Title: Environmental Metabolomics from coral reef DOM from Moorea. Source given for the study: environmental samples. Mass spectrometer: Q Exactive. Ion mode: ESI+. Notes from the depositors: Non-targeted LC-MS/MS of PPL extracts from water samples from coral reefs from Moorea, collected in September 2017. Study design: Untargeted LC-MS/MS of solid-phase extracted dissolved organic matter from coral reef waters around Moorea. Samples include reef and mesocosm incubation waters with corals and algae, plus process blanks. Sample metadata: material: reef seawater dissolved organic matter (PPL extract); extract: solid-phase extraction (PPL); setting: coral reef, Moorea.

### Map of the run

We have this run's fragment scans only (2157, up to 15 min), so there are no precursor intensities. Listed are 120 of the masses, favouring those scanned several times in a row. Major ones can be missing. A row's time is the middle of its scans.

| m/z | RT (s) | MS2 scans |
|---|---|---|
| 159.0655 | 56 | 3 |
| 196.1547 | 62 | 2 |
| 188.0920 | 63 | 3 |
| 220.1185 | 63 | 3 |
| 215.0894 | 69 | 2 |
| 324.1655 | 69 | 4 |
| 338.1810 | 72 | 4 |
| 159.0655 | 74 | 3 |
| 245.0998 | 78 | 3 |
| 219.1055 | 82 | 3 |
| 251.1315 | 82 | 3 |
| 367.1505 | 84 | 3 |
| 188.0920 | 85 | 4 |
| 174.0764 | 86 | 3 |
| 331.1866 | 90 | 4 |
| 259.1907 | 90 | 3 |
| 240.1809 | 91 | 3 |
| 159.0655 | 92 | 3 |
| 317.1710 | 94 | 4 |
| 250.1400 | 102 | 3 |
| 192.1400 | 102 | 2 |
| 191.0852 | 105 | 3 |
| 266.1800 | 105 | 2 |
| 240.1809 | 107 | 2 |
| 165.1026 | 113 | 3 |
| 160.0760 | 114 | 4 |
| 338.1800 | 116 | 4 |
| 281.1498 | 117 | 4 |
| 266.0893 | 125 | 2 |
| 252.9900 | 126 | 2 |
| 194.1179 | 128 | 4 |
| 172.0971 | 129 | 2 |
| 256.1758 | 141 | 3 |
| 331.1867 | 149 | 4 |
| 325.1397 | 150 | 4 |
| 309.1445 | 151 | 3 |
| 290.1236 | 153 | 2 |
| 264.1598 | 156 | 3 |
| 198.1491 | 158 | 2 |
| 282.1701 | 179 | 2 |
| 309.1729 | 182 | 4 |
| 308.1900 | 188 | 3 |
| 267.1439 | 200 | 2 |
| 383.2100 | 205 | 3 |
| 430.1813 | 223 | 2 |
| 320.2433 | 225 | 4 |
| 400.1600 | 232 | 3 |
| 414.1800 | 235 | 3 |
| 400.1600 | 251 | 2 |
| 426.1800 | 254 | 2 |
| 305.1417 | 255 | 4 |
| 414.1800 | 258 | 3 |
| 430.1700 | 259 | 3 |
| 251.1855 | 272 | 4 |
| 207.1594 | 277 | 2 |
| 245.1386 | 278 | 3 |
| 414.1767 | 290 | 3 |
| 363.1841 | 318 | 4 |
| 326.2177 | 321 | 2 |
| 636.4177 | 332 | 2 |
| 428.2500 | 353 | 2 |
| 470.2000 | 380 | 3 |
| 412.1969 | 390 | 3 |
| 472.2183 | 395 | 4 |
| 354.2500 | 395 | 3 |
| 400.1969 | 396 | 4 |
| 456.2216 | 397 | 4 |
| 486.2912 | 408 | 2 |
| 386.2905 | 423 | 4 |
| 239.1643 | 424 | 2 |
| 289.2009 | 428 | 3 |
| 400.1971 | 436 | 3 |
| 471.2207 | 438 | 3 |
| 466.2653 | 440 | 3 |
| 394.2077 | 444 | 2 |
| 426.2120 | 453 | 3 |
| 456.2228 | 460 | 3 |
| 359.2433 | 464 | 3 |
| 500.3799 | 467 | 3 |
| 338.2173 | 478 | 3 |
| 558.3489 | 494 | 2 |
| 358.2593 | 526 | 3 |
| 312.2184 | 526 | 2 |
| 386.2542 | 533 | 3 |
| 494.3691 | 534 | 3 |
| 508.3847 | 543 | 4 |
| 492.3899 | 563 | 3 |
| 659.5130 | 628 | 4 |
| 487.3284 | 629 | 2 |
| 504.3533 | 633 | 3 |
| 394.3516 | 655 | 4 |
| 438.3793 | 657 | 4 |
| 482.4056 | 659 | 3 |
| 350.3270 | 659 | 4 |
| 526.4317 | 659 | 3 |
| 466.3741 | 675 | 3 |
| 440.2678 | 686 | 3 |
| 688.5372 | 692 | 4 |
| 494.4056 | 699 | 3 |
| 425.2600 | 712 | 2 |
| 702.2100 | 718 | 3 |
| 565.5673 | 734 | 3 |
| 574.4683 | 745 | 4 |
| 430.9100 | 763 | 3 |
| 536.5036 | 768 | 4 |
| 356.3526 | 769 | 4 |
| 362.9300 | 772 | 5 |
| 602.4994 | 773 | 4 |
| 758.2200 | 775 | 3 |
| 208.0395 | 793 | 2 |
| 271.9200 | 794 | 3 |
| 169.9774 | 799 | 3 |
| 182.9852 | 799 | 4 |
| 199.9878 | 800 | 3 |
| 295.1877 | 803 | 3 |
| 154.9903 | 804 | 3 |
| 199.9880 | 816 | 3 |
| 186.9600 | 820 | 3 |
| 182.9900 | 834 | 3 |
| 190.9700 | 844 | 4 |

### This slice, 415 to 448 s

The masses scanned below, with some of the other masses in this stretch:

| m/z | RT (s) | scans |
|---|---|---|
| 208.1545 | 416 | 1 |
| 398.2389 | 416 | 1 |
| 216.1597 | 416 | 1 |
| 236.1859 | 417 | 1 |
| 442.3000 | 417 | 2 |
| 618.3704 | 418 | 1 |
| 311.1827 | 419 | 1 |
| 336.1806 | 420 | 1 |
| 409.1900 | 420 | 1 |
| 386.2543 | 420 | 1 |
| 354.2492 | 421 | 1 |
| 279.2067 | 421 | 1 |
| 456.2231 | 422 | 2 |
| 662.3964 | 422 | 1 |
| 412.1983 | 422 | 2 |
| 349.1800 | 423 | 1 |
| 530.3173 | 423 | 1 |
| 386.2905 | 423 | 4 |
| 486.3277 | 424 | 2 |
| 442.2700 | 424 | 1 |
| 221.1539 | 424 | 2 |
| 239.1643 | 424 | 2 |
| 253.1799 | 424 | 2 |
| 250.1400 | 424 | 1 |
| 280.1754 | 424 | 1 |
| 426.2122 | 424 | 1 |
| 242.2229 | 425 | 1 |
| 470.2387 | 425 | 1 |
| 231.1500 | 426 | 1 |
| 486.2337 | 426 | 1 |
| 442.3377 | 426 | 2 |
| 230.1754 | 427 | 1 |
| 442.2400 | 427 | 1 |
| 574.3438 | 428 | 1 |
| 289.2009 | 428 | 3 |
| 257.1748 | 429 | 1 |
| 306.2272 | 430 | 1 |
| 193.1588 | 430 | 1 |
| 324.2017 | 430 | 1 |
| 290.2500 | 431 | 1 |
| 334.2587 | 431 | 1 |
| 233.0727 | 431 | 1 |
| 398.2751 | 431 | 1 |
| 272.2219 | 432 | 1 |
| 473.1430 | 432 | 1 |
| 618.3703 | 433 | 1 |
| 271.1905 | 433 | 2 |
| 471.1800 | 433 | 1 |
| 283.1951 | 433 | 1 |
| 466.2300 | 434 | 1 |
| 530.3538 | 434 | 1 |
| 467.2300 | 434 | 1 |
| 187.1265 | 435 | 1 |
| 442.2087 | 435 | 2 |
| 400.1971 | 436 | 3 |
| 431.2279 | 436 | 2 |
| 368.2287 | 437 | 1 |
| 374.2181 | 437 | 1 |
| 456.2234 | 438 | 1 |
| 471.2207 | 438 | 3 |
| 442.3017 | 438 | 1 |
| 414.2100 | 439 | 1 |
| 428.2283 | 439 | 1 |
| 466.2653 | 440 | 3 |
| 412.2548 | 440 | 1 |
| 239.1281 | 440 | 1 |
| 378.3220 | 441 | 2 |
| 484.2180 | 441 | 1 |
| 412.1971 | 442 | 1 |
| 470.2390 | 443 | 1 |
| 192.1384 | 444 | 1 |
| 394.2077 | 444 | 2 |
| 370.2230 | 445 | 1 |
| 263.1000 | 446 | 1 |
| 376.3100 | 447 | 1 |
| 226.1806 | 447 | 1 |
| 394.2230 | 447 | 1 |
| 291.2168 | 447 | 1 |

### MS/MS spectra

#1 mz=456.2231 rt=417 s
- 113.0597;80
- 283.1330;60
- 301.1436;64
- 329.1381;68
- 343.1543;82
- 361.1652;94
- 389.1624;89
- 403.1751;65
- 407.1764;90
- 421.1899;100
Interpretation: Ion formula C22H34NO9+; adduct and structure open. (p = 1.00).
Peaks: 403.1751 C22H27O7+ (loss of 2 H2O + NH3); 361.1652 C20H25O6+; 343.1543 C20H23O5+; 329.1381 C19H21O5+; 113.0597 C6H9O2+

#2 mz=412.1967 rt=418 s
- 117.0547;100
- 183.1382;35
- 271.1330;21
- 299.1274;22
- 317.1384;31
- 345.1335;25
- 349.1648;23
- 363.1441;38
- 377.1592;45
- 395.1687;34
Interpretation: C20H30NO8+; most likely C20H26O8 as [M+NH4]+. No structure assigned. (p = 0.97).
Peaks: 377.1592 C20H25O7+ (loss of H2O + NH3); 363.1441 C19H23O7+; 349.1648 C19H25O6+ (loss of CH5NO2); 345.1335 C19H21O6+; 317.1384 C18H21O5+; 299.1274 C18H19O4+; 271.1330 C17H19O3+; 183.1382 C11H19O2+; 117.0547 C5H9O3+

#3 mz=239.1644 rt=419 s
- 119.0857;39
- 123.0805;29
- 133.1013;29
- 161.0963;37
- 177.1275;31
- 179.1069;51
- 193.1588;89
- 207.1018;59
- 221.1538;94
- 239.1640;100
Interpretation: Ion formula C14H23O3+; adduct and structure open. (p = 1.00).
Peaks: 239.1640 C14H23O3+ (precursor); 221.1538 C14H21O2+ (loss of H2O); 193.1588 C13H21O+ (loss of CH2O2); 179.1069 C11H15O2+ (loss of C3H8O); 177.1275 C12H17O+ (loss of C2H6O2); 161.0963 C11H13O+; 133.1013 C10H13+ (loss of C4H10O3); 123.0805 C8H11O+ (loss of C6H12O2); 119.0857 C9H11+ (loss of C5H12O3)

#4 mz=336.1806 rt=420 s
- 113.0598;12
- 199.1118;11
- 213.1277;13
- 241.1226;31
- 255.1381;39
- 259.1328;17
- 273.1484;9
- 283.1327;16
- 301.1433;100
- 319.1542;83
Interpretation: C18H26NO5+; most likely C18H22O5 as [M+NH4]+. No structure assigned. (p = 0.99).
Peaks: 319.1542 C18H23O5+ (loss of NH3); 301.1433 C18H21O4+ (loss of H2O + NH3); 283.1327 C18H19O3+ (loss of 2 H2O + NH3); 273.1484 C17H21O3+ (loss of CH5NO2); 259.1328 C16H19O3+ (loss of C2H7NO2); 255.1381 C17H19O2+; 241.1226 C16H17O2+; 213.1277 C15H17O+ (loss of C3H9NO4); 199.1118 C14H15O+ (loss of C4H11NO4); 113.0598 C6H9O2+

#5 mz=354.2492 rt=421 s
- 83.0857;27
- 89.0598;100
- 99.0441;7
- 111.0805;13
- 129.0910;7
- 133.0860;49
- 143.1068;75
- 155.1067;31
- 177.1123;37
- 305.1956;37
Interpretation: C16H36NO7+; most likely C16H32O7 as [M+NH4]+. No structure assigned. (p = 1.00).
Peaks: 305.1956 C15H29O6+; 177.1123 C8H17O4+ (loss of C8H19NO3); 155.1067 C9H15O2+; 143.1068 C8H15O2+; 133.0860 C6H13O3+; 129.0910 C7H13O2+; 111.0805 C7H11O+; 99.0441 C5H7O2+; 89.0598 C4H9O2+; 83.0857 C6H11+

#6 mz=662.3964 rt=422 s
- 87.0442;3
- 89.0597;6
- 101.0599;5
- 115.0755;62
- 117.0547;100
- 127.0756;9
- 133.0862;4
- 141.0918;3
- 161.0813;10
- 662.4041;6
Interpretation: C29H60NO15+; most likely C29H56O15 as [M+NH4]+. No structure assigned. (p = 0.97).
Peaks: 662.4041 C29H60NO15+ (precursor); 161.0813 C7H13O4+; 127.0756 C7H11O2+; 117.0547 C5H9O3+; 115.0755 C6H11O2+; 101.0599 C5H9O2+; 89.0597 C4H9O2+
Chance of each structure for C29H56O15 [M+NH4]+: 0.37 C=COCCOCCOCCOCCOCCOCCOCCOCCOCCOCCOCCOCCOCC(=O)OC; 0.12 C=COCCOCCOCCOCCOCCOCCOCCOCCOCCOCCOCCOCCOCCC(=O)O; 0.51 not listed

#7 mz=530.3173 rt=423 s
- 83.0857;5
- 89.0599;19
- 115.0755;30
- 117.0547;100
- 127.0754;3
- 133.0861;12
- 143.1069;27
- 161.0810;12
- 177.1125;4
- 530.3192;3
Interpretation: C23H48NO12+; most likely C23H44O12 as [M+NH4]+. No structure assigned. (p = 0.98).
Peaks: 530.3192 C23H48NO12+ (precursor); 161.0810 C7H13O4+; 143.1069 C8H15O2+; 133.0861 C6H13O3+; 117.0547 C5H9O3+; 115.0755 C6H11O2+; 89.0599 C4H9O2+; 83.0857 C6H11+
Chance of each structure: 0.10 C=COCCOCCOCCOCCOCCOCCOCCOCCOCCOCCC(=O)O as [M+NH4]+; 0.05 C=COCCOCCOCCOCCOCCOCCOCCOCCOCCOCC(=O)OC as [M+NH4]+; 0.03 NCCOCCOCCOCCOCCOCCOCCOCCOCCOCCOCCC(=O)O as [M+H]+; 0.03 C=CCOCCOCCOCCOCCOCCOCCOCCOCCOCCOCC(=O)O as [M+NH4]+; 0.79 not listed

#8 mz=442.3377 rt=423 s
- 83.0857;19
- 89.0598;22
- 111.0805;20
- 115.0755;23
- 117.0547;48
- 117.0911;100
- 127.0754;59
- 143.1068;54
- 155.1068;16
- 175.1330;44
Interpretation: C21H48NO8+; most likely C21H44O8 as [M+NH4]+. No structure assigned. (p = 0.97).
Peaks: 175.1330 C9H19O3+; 155.1068 C9H15O2+; 143.1068 C8H15O2+; 127.0754 C7H11O2+; 117.0911 C6H13O2+; 117.0547 C5H9O3+; 115.0755 C6H11O2+; 111.0805 C7H11O+; 89.0598 C4H9O2+; 83.0857 C6H11+

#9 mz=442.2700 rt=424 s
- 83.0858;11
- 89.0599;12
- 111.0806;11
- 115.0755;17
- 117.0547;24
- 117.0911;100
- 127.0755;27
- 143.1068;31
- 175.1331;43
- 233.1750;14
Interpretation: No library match. Candidate ion formulas, none certain: C25H36N3O4+ 0.44. By mass alone: 143.1068 C8H15O2+, 127.0755 C7H11O2+, 117.0911 C6H13O2+, 117.0547 C5H9O3+, 115.0755 C6H11O2+, 111.0806 C7H11O+, 89.0599 C4H9O2+, 83.0858 C6H11+.

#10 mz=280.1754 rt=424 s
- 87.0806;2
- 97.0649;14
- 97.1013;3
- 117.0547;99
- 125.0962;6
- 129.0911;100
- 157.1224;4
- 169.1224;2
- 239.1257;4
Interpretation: Ion formula C12H26NO6+; adduct and structure open. (p = 0.98).
Peaks: 157.1224 C9H17O2+ (loss of C3H9NO4); 129.0911 C7H13O2+ (loss of C5H13NO4); 125.0962 C8H13O+; 117.0547 C5H9O3+ (loss of C7H17NO3); 97.0649 C6H9O+

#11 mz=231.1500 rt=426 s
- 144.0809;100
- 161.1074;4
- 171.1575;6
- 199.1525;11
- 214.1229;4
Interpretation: [M+H]+, C14H18N2O, CCCC(=O)NCCc1c[nH]c2ccccc12, tryptamine-C4:0 [level 2].
Peaks: 214.1229 C14H16NO+ (loss of NH3); 161.1074 C10H13N2+ from *NCCc1c[nH]c2ccccc12; 144.0809 C10H10N+ from *CCc1c[nH]c2ccccc12

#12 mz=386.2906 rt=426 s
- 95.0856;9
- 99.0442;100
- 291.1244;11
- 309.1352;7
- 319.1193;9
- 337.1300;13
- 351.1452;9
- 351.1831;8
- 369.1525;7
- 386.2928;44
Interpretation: Ion formula C21H40NO5+; adduct and structure open. A better scan would help confirm this. (p = 0.97).
Peaks: 386.2928 C21H40NO5+ (precursor); 99.0442 C5H7O2+; 95.0856 C7H11+

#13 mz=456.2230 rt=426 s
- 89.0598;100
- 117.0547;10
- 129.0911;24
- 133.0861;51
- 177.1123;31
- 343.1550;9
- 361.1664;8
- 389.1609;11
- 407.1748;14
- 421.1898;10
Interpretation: C22H34NO9+; most likely C22H30O9 as [M+NH4]+. No structure assigned. (p = 0.97).
Peaks: 389.1609 C21H25O7+; 361.1664 C20H25O6+; 343.1550 C20H23O5+; 177.1123 C8H17O4+; 133.0861 C6H13O3+; 129.0911 C7H13O2+; 117.0547 C5H9O3+; 89.0598 C4H9O2+

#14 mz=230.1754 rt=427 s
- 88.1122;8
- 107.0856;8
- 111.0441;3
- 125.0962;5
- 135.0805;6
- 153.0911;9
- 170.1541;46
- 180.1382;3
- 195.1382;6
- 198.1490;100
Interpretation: C12H24NO3+; most likely C12H23NO3 as [M+H]+. No structure assigned. (p = 0.78).
Peaks: 198.1490 C11H20NO2+ (loss of CH4O); 195.1382 C12H19O2+ (loss of H2O + NH3); 170.1541 C10H20NO+ (loss of C2H4O2); 153.0911 C9H13O2+; 135.0805 C9H11O+; 125.0962 C8H13O+ (loss of C4H11NO2); 107.0856 C8H11+; 88.1122 C5H14N+ (loss of C7H10O3)

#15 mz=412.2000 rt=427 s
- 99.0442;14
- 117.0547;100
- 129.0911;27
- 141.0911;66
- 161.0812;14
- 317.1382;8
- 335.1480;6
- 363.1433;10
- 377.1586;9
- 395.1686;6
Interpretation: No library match. Formula: undetermined. By mass alone: 161.0812 C7H13O4+, 141.0911 C8H13O2+, 129.0911 C7H13O2+, 117.0547 C5H9O3+, 99.0442 C5H7O2+.

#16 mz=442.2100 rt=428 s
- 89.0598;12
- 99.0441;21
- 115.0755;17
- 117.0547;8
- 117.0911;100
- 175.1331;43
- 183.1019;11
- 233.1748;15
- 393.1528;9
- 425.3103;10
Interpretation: Tentative composition C21H32NO9+. (p = 0.77).
Peaks: 233.1748 C12H25O4+; 183.1019 C10H15O3+; 175.1331 C9H19O3+; 117.0911 C6H13O2+; 117.0547 C5H9O3+; 115.0755 C6H11O2+; 99.0441 C5H7O2+; 89.0598 C4H9O2+

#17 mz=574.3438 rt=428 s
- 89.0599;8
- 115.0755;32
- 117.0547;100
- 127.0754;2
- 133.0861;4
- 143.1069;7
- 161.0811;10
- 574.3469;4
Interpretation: C25H52NO13+; most likely C25H48O13 as [M+NH4]+. No structure assigned. (p = 0.97).
Peaks: 574.3469 C25H52NO13+ (precursor); 161.0811 C7H13O4+; 143.1069 C8H15O2+; 133.0861 C6H13O3+; 117.0547 C5H9O3+; 115.0755 C6H11O2+; 89.0599 C4H9O2+
Chance of each structure: 0.42 C=COCCOCCOCCOCCOCCOCCOCCOCCOCCOCCOCC(=O)OC as [M+NH4]+; 0.08 CCCC(=O)OCCOCCOCCOCCOCCOCCOCCOCCOCCOCC(=O)OC as [M+NH4]+; 0.08 C=COCCOCCOCCOCCOCCOCCOCCOCCOCCOCCOCCC(=O)O as [M+NH4]+; 0.04 COC(=O)COCCOCCOCCOCCOCCOCCOCCOCCOCC(=O)OC(C)(C)C as [M+NH4]+; 0.04 COC(=O)COCCOCCOCCOCCOCCOCCOCCOCCOCCOCCOCCN as [M+H]+; 0.34 not listed

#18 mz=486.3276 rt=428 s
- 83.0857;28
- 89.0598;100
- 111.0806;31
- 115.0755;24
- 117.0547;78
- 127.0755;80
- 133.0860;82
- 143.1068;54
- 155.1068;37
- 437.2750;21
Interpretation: C22H48NO10+; most likely C22H44O10 as [M+NH4]+. No structure assigned. (p = 0.99).
Peaks: 437.2750 C21H41O9+; 155.1068 C9H15O2+; 143.1068 C8H15O2+; 133.0860 C6H13O3+; 127.0755 C7H11O2+; 117.0547 C5H9O3+; 115.0755 C6H11O2+; 111.0806 C7H11O+; 89.0598 C4H9O2+; 83.0857 C6H11+

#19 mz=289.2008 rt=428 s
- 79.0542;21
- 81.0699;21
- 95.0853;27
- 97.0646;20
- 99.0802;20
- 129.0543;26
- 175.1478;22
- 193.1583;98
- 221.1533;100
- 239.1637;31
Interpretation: C15H29O5+; most likely C15H28O5 as [M+H]+. No structure assigned. (p = 1.00).
Peaks: 239.1637 C14H23O3+; 221.1533 C14H21O2+; 193.1583 C13H21O+; 175.1478 C13H19+; 129.0543 C6H9O3+ (loss of C9H20O2); 99.0802 C6H11O+ (loss of C9H18O4); 97.0646 C6H9O+ (loss of C9H20O4); 95.0853 C7H11+ (loss of C8H18O5); 81.0699 C6H9+; 79.0542 C6H7+

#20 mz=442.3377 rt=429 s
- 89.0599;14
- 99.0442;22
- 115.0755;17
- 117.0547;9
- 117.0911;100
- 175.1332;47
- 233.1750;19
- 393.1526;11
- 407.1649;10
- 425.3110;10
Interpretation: C21H48NO8+; most likely C21H44O8 as [M+NH4]+. No structure assigned. A better scan would help confirm this. (p = 0.90).
Peaks: 425.3110 C21H45O8+ (loss of NH3); 233.1750 C12H25O4+; 175.1332 C9H19O3+; 117.0911 C6H13O2+; 117.0547 C5H9O3+; 115.0755 C6H11O2+; 99.0442 C5H7O2+; 89.0599 C4H9O2+

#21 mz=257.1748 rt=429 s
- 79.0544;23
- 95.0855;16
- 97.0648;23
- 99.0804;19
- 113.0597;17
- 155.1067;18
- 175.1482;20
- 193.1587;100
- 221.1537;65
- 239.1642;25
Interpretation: Ion formula C14H25O4+; adduct and structure open. (p = 1.00).
Peaks: 239.1642 C14H23O3+ (loss of H2O); 221.1537 C14H21O2+ (loss of 2 H2O); 193.1587 C13H21O+ (loss of CH2O2 + H2O); 175.1482 C13H19+; 155.1067 C9H15O2+ (loss of C5H10O2); 113.0597 C6H9O2+ (loss of C8H16O2); 99.0804 C6H11O+ (loss of C8H14O3); 97.0648 C6H9O+ (loss of C8H16O3); 95.0855 C7H11+ (loss of C7H14O4); 79.0544 C6H7+ (loss of C8H18O4)

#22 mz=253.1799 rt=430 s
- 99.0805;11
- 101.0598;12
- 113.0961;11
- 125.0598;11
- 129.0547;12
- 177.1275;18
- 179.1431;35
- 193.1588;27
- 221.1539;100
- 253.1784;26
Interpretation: Elutes with scan 19, and the two masses fit one molecule, C15H28O5, as [M+H]+ there and [M+H-2H2O]+ here. The ion is then C15H25O3+.
Peaks: 253.1784 C15H25O3+ (precursor); 221.1539 C14H21O2+ (loss of CH4O); 193.1588 C13H21O+ (loss of C2H4O2); 179.1431 C12H19O+ (loss of C3H6O2); 177.1275 C12H17O+ (loss of C3H8O2); 113.0961 C7H13O+ (loss of C8H12O2)

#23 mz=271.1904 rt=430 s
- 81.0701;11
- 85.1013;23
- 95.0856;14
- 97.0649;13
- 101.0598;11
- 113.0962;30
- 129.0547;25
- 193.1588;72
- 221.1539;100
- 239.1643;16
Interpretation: Elutes with scan 19, and together they fit one molecule, C15H28O5, as [M+H]+ there and [M+H-H2O]+ here. The ion is then C15H27O4+.
Peaks: 239.1643 C14H23O3+ (loss of CH4O); 221.1539 C14H21O2+; 193.1588 C13H21O+ (loss of C2H6O3); 129.0547 C6H9O3+ (loss of C9H18O); 113.0962 C7H13O+ (loss of C8H14O3); 101.0598 C5H9O2+ (loss of C10H18O2); 97.0649 C6H9O+ (loss of C9H18O3); 95.0856 C7H11+ (loss of C8H16O4); 85.1013 C6H13+ (loss of C9H14O4); 81.0701 C6H9+ (loss of C9H18O4)

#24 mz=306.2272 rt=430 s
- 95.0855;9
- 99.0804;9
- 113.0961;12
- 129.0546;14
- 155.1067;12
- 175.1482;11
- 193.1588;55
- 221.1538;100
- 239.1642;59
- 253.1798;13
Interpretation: Appears at about the same time as scan 19, and together they fit one molecule, C15H28O5, as [M+H]+ there and [M+NH4]+ here. That would make the ion C15H32NO5+.
Peaks: 253.1798 C15H25O3+ (loss of 2 H2O + NH3); 239.1642 C14H23O3+; 221.1538 C14H21O2+; 193.1588 C13H21O+; 175.1482 C13H19+; 155.1067 C9H15O2+; 129.0546 C6H9O3+; 113.0961 C7H13O+ (loss of C8H19NO4); 99.0804 C6H11O+; 95.0855 C7H11+

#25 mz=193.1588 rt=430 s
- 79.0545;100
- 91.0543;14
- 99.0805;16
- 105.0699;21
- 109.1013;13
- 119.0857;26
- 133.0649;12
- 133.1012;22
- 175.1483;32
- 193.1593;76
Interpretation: Ion formula C13H21O+; adduct and structure open. (p = 1.00).
Peaks: 193.1593 C13H21O+ (precursor); 175.1483 C13H19+ (loss of H2O); 133.1012 C10H13+ (loss of C3H8O); 119.0857 C9H11+ (loss of C4H10O); 109.1013 C8H13+ (loss of C5H8O); 105.0699 C8H9+ (loss of C5H12O); 99.0805 C6H11O+ (loss of C7H10); 91.0543 C7H7+ (loss of C6H14O); 79.0545 C6H7+ (loss of C7H14O)

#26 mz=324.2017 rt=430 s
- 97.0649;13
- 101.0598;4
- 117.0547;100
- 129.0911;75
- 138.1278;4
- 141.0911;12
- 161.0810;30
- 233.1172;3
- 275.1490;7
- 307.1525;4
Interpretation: C14H30NO7+; most likely C14H26O7 as [M+NH4]+. No structure assigned. (p = 0.97).
Peaks: 275.1490 C13H23O6+; 161.0810 C7H13O4+ (loss of C7H17NO3); 141.0911 C8H13O2+; 129.0911 C7H13O2+ (loss of C7H17NO5); 117.0547 C5H9O3+; 97.0649 C6H9O+

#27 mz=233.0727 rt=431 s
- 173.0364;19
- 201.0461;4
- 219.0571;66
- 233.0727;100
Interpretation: Likely calcium adduct ion: CaC11H15NO2+. (p = 0.71)

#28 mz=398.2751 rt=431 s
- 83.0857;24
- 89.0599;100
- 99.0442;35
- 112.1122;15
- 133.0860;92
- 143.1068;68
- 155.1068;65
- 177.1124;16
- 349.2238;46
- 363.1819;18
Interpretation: C18H40NO8+; most likely C18H36O8 as [M+NH4]+. No structure assigned. (p = 0.98).
Peaks: 349.2238 C17H33O7+; 177.1124 C8H17O4+; 155.1068 C9H15O2+; 143.1068 C8H15O2+; 133.0860 C6H13O3+; 99.0442 C5H7O2+; 89.0599 C4H9O2+; 83.0857 C6H11+

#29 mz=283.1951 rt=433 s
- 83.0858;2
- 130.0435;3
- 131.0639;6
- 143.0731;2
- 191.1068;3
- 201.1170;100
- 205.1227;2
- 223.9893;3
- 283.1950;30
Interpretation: Tentative composition C14H27N4S+. (p = 0.51).
Peaks: 283.1950 C14H27N4S+ (precursor); 201.1170 C8H17N4S+ (loss of C6H10); 131.0639 C5H11N2S+ (loss of C9H16N2)

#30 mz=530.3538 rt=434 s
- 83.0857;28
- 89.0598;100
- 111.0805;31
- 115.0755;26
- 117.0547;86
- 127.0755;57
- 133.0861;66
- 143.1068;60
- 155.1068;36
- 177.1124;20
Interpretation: C24H52NO11+; most likely C24H48O11 as [M+NH4]+. No structure assigned. A better scan would help confirm this. (p = 0.90).
Peaks: 177.1124 C8H17O4+; 155.1068 C9H15O2+; 143.1068 C8H15O2+; 133.0861 C6H13O3+; 127.0755 C7H11O2+; 117.0547 C5H9O3+; 115.0755 C6H11O2+; 111.0805 C7H11O+; 89.0598 C4H9O2+; 83.0857 C6H11+

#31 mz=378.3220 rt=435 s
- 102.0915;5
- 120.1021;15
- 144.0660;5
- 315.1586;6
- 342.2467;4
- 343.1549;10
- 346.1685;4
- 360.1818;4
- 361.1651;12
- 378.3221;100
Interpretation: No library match. Formula: undetermined. By mass alone: 144.0660 C6H10NO3+, 120.1021 C5H14NO2+, 102.0915 C5H12NO+.

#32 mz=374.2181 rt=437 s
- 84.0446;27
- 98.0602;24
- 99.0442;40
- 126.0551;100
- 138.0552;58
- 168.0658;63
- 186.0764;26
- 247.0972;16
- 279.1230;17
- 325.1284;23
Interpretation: C18H32NO7+; most likely C18H31NO7 as [M+H]+. No structure assigned. (p = 0.81).
Peaks: 279.1230 C15H19O5+; 186.0764 C8H12NO4+ (loss of C10H20O3); 168.0658 C8H10NO3+; 138.0552 C7H8NO2+; 126.0551 C6H8NO2+; 99.0442 C5H7O2+; 98.0602 C5H8NO+; 84.0446 C4H6NO+

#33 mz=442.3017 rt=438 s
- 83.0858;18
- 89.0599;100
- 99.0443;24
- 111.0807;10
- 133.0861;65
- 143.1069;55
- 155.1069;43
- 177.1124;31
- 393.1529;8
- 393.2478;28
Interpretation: C20H44NO9+; most likely C20H40O9 as [M+NH4]+. No structure assigned. (p = 0.99).
Peaks: 393.2478 C19H37O8+; 177.1124 C8H17O4+; 155.1069 C9H15O2+; 143.1069 C8H15O2+; 133.0861 C6H13O3+; 111.0807 C7H11O+; 99.0443 C5H7O2+; 89.0599 C4H9O2+; 83.0858 C6H11+

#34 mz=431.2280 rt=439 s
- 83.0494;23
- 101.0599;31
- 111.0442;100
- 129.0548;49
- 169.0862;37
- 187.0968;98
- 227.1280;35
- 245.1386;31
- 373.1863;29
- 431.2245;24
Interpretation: C21H35O9+; most likely C21H34O9 as [M+H]+. No structure assigned. (p = 0.84).
Peaks: 431.2245 C21H35O9+ (precursor); 373.1863 C18H29O8+ (loss of C3H6O); 245.1386 C12H21O5+ (loss of C9H14O4); 227.1280 C12H19O4+; 187.0968 C9H15O4+; 169.0862 C9H13O3+; 129.0548 C6H9O3+; 111.0442 C6H7O2+; 101.0599 C5H9O2+; 83.0494 C5H7O+

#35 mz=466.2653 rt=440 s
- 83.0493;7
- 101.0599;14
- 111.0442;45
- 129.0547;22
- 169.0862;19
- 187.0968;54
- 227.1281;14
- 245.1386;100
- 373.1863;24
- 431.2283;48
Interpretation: C21H40NO10+; most likely C21H36O10 as [M+NH4]+. No structure assigned. (p = 0.95).
Peaks: 431.2283 C21H35O9+ (loss of H2O + NH3); 373.1863 C18H29O8+; 245.1386 C12H21O5+; 227.1281 C12H19O4+; 187.0968 C9H15O4+; 169.0862 C9H13O3+; 129.0547 C6H9O3+; 111.0442 C6H7O2+; 101.0599 C5H9O2+; 83.0493 C5H7O+

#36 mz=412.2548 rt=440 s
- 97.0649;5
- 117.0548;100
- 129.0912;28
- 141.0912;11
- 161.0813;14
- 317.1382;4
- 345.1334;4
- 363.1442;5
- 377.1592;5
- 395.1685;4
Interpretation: C18H38NO9+; most likely C18H34O9 as [M+NH4]+. No structure assigned. (p = 0.99).
Peaks: 161.0813 C7H13O4+; 141.0912 C8H13O2+; 129.0912 C7H13O2+; 117.0548 C5H9O3+; 97.0649 C6H9O+

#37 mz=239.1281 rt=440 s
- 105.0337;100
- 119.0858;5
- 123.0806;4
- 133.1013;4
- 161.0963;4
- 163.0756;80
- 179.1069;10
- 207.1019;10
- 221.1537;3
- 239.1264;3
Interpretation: C13H19O4+; most likely C13H18O4 as [M+H]+. No structure assigned. (p = 0.95).
Peaks: 239.1264 C13H19O4+ (precursor); 207.1019 C12H15O3+ (loss of CH4O); 179.1069 C11H15O2+ (loss of C2H4O2); 163.0756 C10H11O2+ (loss of C3H8O2); 161.0963 C11H13O+ (loss of C2H6O3); 133.1013 C10H13+ (loss of C3H6O4); 119.0858 C9H11+ (loss of C4H8O4); 105.0337 C7H5O+ (loss of C6H14O3)

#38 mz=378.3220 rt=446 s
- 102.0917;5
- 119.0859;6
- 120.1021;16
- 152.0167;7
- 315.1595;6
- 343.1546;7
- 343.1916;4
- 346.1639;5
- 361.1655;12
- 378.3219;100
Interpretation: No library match. Formula: undetermined. By mass alone: 120.1021 C5H14NO2+, 119.0859 C9H11+, 102.0917 C5H12NO+.

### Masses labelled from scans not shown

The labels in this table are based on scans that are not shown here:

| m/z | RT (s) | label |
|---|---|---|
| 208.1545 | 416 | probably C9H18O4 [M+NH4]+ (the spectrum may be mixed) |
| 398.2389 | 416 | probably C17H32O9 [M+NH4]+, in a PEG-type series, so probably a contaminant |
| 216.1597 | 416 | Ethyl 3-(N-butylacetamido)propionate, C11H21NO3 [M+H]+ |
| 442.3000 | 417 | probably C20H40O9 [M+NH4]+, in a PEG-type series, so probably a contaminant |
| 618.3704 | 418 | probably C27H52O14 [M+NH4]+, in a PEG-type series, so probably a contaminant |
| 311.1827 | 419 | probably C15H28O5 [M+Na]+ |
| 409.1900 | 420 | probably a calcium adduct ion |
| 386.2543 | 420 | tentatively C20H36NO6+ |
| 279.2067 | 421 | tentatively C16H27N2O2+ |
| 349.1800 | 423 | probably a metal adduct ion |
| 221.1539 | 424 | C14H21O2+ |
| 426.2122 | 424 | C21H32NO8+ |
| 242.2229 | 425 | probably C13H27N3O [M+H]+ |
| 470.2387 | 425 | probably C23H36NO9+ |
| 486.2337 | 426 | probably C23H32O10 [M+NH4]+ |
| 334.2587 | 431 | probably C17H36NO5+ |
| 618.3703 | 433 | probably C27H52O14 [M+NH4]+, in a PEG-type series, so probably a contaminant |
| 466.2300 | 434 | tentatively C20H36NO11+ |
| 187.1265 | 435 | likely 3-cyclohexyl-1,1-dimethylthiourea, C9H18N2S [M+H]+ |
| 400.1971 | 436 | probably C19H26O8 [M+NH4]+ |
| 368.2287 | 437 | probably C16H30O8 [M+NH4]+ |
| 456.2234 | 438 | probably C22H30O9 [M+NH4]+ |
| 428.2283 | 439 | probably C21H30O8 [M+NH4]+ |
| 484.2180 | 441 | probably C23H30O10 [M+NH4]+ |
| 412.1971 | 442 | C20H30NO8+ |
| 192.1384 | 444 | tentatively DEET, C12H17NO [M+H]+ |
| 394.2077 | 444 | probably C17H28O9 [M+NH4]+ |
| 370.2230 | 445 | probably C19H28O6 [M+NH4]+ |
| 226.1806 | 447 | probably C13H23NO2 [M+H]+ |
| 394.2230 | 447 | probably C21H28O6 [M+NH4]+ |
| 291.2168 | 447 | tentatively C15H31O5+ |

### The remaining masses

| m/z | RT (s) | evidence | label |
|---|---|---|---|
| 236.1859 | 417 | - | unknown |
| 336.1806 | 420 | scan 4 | probably C18H22O5 [M+NH4]+ |
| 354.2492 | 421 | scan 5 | probably C16H32O7 [M+NH4]+, in a PEG-type series, so probably a contaminant |
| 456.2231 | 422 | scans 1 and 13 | probably C22H30O9 [M+NH4]+ |
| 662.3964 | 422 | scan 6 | probably C29H56O15 [M+NH4]+, in a PEG-type series, so probably a contaminant |
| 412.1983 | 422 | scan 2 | probably C20H26O8 [M+NH4]+ |
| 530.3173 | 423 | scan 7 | probably C23H44O12 [M+NH4]+, in a PEG-type series, so probably a contaminant |
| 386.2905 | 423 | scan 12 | probably C21H40NO5+ |
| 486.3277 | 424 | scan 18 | probably C22H44O10 [M+NH4]+, in a PEG-type series, so probably a contaminant |
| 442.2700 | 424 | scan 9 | unknown |
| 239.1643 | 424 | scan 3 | C14H23O3+ |
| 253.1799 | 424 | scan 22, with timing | probably [M+H-2H2O]+ of the molecule that gives 289.2009 (C15H28O5) |
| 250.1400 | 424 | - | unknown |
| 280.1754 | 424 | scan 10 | C12H26NO6+ |
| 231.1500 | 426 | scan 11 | putatively tryptamine-C4:0, C14H18N2O [M+H]+ |
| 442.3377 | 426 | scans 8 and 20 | probably C21H44O8 [M+NH4]+ |
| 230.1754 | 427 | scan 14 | probably C12H23NO3 [M+H]+ |
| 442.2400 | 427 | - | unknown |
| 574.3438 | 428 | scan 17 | probably C25H48O13 [M+NH4]+, in a PEG-type series, so probably a contaminant |
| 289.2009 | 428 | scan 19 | probably C15H28O5 [M+H]+ |
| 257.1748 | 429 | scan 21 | C14H25O4+ |
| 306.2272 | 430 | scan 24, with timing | probably [M+NH4]+ of the molecule that gives 289.2009 (C15H28O5) |
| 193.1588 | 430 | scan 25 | C13H21O+ |
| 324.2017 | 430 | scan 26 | probably C14H26O7 [M+NH4]+ |
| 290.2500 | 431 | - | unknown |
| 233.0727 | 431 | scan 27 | probably a calcium adduct ion |
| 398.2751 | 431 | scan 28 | probably C18H36O8 [M+NH4]+, in a PEG-type series, so probably a contaminant |
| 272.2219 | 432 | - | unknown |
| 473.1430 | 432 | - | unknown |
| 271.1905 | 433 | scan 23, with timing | probably [M+H-H2O]+ of the molecule that gives 289.2009 (C15H28O5) |
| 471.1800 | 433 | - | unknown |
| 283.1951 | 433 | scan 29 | tentatively C14H27N4S+ |
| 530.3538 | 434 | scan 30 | probably C24H48O11 [M+NH4]+, in a PEG-type series, so probably a contaminant |
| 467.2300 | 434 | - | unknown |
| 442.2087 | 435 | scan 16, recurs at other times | tentatively C21H32NO9+ (perhaps background, or a peak's tail) |
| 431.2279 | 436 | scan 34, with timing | probably [M+H-H2O]+ of the molecule that gives 466.2653 (C21H36O10) |
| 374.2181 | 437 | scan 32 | probably C18H31NO7 [M+H]+ |
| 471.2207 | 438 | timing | probably [M+Na]+ of the molecule that gives 466.2653 (C21H36O10) |
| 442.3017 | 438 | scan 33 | probably C20H40O9 [M+NH4]+, in a PEG-type series, so probably a contaminant |
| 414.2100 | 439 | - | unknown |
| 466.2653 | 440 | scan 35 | probably C21H36O10 [M+NH4]+ |
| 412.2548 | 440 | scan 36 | probably C18H34O9 [M+NH4]+ |
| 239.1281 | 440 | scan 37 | probably C13H18O4 [M+H]+ |
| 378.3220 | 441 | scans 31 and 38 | unknown |
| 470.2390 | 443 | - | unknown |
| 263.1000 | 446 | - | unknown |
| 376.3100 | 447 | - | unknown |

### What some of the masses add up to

- At 428 s, 4 masses probably come from one molecule, C15H28O5: 289.2009 [M+H]+, 306.2272 [M+NH4]+, 271.1905 [M+H-H2O]+ and 253.1799 [M+H-2H2O]+.
- At 440 s, 3 masses probably come from one molecule, C21H36O10: 466.2653 [M+NH4]+, 471.2207 [M+Na]+ and 431.2279 [M+H-H2O]+.